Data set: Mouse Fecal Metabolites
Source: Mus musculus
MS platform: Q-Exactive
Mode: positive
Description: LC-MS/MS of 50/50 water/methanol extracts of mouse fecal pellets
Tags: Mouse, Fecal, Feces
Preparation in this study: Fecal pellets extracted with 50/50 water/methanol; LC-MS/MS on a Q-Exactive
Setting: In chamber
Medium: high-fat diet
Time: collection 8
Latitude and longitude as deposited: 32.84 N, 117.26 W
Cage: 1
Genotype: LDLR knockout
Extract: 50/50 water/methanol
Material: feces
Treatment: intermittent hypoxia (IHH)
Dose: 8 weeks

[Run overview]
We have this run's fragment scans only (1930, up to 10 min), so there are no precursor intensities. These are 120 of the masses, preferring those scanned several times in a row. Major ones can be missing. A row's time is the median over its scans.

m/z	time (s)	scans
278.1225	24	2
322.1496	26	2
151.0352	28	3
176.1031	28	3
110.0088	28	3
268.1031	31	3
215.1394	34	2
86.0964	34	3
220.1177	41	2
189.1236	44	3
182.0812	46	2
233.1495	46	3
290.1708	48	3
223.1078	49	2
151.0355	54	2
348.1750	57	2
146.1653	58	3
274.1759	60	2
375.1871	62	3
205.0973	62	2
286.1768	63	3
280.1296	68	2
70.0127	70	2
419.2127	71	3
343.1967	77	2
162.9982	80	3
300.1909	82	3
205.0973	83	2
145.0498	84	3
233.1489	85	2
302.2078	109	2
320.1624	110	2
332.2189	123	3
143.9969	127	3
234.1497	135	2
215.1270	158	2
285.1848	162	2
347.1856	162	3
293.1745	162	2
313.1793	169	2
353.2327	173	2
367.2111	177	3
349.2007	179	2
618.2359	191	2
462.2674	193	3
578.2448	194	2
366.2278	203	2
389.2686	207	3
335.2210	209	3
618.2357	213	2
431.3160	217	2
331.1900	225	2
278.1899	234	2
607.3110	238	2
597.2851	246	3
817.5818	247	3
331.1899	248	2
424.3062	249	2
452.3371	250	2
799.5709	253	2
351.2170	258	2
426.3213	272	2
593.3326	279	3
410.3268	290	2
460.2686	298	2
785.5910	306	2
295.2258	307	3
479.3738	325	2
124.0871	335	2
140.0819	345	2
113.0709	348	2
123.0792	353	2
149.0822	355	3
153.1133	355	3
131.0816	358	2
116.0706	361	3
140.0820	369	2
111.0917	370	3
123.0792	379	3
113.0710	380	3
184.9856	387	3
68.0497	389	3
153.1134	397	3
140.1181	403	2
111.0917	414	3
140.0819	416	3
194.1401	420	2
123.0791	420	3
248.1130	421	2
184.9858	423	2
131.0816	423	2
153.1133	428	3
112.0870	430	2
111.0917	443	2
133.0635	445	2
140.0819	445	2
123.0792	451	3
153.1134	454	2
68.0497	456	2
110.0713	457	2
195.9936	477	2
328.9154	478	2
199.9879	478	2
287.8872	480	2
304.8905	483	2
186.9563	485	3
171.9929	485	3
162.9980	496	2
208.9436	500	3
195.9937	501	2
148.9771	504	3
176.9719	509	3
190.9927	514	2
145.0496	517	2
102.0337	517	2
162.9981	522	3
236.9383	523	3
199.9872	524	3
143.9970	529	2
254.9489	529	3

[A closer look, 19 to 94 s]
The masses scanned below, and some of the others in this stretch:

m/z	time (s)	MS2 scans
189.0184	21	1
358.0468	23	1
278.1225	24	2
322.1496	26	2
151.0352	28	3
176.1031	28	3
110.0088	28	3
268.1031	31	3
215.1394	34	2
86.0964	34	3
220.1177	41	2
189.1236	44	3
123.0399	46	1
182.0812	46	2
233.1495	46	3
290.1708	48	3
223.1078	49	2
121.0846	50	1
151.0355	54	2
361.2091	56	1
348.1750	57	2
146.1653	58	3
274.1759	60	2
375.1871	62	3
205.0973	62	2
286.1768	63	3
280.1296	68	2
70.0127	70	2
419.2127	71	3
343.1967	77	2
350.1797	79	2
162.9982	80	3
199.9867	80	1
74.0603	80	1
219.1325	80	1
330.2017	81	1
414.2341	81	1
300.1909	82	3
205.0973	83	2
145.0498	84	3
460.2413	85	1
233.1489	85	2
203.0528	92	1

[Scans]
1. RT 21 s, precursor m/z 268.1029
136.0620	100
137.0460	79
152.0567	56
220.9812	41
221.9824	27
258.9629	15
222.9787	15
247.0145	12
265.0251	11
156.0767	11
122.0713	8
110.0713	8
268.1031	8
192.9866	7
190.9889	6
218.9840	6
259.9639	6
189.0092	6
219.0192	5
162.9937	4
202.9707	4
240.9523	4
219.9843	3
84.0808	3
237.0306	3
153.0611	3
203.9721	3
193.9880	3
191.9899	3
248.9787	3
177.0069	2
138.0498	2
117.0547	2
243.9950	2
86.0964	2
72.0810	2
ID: Mass differences fit C5H8O4 to 136.0620. Ion formula probably C10H14N5O4+. (p = 0.84).
Possible structures for C10H13N5O4 [M+H]+ (probability): Adenosine, Nc1ncnc2c1ncn2C1OC(CO)C(O)C1O 22%; not listed 78%

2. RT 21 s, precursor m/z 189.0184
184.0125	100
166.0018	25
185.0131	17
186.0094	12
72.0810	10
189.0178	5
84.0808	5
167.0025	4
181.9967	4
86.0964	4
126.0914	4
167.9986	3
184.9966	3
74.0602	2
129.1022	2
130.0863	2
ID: Ion formula probably C5H10NaO4S+. This ion alone may not settle the call. Much of the strong signal is not assigned to this ion.

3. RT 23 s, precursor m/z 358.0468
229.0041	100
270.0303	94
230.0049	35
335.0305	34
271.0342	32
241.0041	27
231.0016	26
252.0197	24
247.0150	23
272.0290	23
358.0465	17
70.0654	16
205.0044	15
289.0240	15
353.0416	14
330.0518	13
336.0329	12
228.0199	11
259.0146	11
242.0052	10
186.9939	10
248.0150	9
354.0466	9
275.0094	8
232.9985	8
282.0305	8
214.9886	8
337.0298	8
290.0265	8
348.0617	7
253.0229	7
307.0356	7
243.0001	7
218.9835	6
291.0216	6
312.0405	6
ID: Mass differences fit CO to 330.0518, C5H7NO3 to 229.0041. By mass alone: 70.0654 C4H8N+. Commonly read as 70.0654 (proline immonium), though other structures fit.

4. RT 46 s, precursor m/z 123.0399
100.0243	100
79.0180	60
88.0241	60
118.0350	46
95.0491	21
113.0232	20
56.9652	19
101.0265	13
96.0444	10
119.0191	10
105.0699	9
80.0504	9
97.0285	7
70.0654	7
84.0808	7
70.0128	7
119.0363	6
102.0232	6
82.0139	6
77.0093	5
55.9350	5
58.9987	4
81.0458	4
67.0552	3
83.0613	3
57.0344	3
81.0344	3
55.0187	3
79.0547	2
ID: Likely magnesium adduct ion: MgC4H7N2O+. This scan alone may not settle the call. (p = 0.71)

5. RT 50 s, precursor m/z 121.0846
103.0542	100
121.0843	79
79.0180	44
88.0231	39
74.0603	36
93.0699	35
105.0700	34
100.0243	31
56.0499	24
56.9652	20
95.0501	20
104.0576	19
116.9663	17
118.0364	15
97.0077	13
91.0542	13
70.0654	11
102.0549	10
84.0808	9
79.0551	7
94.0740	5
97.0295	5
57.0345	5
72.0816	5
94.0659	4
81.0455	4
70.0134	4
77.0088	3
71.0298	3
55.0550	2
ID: By mass alone: 84.0808 C5H10N+, 74.0603 C3H8NO+, 70.0654 C4H8N+.

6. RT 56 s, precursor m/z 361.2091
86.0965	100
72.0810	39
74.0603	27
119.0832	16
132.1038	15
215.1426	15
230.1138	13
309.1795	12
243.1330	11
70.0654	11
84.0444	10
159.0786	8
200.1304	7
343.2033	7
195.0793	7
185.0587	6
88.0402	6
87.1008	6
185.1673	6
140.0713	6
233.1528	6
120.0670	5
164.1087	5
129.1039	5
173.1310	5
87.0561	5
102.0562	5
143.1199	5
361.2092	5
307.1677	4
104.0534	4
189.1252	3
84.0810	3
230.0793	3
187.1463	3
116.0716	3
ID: Ion C15H29N4O6+, likely [M+H]+ of C15H28N4O6; structure open. (p = 0.76)

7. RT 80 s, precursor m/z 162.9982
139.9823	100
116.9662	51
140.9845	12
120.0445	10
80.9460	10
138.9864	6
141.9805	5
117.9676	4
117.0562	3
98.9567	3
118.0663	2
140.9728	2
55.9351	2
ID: Reads as inorganic or metal-containing ion. (p = 0.80)

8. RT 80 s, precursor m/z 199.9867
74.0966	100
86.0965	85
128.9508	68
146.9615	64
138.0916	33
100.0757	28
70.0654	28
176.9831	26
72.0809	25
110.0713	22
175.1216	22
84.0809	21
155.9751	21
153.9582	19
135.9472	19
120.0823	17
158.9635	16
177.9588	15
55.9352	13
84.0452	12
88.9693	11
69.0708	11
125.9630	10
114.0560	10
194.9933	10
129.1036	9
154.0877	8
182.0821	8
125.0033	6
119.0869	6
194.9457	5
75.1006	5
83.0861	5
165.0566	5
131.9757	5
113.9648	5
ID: Likely iron adduct ion: FeC5H8N2O3+. This scan alone may not settle the call. (p = 0.81)

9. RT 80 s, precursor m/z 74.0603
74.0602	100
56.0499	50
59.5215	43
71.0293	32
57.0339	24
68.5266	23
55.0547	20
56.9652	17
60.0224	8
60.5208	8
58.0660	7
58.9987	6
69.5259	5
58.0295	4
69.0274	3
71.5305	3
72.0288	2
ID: Mass differences fit NH3 to 57.0339, H2O to 56.0499. Ion formula probably C3H8NO+. This scan alone may not settle the call.

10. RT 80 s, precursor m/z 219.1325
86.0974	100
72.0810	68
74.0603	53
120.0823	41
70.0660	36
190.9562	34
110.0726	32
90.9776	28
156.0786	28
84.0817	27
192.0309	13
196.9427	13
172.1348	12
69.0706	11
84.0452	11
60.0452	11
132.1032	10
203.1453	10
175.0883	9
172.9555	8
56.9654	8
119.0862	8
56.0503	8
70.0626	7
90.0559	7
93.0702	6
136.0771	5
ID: The ion is C9H19N2O4+. (p = 0.93) Class: Carboxylic acids and derivatives. This scan alone may not settle the call.

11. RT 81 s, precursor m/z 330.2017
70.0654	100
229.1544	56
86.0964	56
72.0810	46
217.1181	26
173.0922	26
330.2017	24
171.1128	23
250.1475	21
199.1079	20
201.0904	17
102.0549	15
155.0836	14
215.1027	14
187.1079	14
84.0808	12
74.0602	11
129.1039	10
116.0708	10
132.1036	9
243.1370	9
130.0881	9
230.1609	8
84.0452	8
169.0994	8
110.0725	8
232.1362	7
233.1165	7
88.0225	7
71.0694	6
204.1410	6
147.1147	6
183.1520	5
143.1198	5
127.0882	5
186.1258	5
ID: Ion C15H28N3O5+, likely [M+H]+ of C15H27N3O5; structure open. (p = 0.85)

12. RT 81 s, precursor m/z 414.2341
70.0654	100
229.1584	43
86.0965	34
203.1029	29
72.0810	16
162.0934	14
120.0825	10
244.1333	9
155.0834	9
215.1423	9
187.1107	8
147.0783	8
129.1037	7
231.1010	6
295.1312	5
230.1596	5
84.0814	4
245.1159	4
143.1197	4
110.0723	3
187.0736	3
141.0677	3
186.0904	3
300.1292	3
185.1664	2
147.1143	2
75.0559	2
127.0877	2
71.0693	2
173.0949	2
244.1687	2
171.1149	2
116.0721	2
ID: Ion formula probably C18H32N5O6+. (p = 0.56)

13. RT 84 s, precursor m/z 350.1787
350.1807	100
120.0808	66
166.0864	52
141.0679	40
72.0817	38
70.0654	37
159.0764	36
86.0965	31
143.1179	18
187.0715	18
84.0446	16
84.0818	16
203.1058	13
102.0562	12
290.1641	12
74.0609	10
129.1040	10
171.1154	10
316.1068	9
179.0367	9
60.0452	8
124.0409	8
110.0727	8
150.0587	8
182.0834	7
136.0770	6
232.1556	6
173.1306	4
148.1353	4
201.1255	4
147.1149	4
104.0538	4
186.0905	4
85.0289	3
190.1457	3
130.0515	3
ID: Ion formula probably C15H28NO8+. This scan alone may not settle the call. (p = 0.67)

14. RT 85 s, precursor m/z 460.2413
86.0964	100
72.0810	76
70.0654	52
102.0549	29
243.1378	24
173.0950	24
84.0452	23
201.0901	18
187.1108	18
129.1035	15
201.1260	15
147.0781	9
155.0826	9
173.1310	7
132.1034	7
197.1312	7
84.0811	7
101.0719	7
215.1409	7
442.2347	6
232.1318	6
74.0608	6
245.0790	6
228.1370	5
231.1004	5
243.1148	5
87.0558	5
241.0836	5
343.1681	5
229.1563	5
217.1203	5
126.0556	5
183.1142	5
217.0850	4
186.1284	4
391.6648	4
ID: Ion C19H34N5O8+, likely [M+H]+ of C19H33N5O8; structure open. (p = 0.85)

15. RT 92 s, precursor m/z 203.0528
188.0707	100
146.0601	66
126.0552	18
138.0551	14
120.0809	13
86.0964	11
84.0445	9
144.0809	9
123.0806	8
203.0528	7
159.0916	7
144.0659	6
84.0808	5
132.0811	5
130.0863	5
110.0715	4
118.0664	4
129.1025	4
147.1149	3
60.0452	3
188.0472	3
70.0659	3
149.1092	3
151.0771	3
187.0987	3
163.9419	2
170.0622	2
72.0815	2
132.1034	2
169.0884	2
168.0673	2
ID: Likely calcium adduct ion: CaC6H15N2OS+. (p = 0.57)

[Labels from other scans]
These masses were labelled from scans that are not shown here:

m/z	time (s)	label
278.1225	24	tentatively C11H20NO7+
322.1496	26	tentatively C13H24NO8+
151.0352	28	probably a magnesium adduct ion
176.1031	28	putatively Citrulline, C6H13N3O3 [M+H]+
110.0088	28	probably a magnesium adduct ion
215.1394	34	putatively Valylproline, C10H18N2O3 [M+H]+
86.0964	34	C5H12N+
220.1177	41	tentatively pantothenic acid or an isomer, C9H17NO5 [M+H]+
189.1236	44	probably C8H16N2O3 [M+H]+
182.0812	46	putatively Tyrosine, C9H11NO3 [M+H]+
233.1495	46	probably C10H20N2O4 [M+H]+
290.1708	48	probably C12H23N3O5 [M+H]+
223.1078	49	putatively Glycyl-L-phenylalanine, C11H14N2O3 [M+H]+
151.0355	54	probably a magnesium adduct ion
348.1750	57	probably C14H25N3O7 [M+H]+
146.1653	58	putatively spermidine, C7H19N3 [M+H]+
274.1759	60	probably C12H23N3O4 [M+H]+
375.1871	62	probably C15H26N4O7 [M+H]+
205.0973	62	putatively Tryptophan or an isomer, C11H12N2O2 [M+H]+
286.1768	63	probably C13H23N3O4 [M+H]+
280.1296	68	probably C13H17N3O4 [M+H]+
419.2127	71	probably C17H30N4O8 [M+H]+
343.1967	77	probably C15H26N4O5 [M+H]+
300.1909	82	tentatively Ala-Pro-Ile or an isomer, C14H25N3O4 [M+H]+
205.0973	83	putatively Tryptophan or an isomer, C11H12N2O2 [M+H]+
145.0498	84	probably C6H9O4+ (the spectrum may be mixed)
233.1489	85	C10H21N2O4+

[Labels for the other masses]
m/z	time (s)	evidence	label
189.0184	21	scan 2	tentatively C5H10NaO4S+ (the spectrum may be mixed)
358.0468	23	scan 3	unassigned
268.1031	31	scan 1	tentatively C10H14N5O4+
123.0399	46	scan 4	probably a magnesium adduct ion
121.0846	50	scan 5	unassigned
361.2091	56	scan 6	probably C15H28N4O6 [M+H]+
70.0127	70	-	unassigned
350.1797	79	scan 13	tentatively C15H28NO8+
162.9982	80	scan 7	probably an inorganic or metal-containing ion
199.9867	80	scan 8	probably an iron adduct ion
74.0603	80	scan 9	tentatively C3H8NO+
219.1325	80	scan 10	probably C9H19N2O4+
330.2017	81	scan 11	probably C15H27N3O5 [M+H]+
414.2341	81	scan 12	tentatively C18H32N5O6+
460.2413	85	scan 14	probably C19H33N5O8 [M+H]+
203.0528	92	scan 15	probably a calcium adduct ion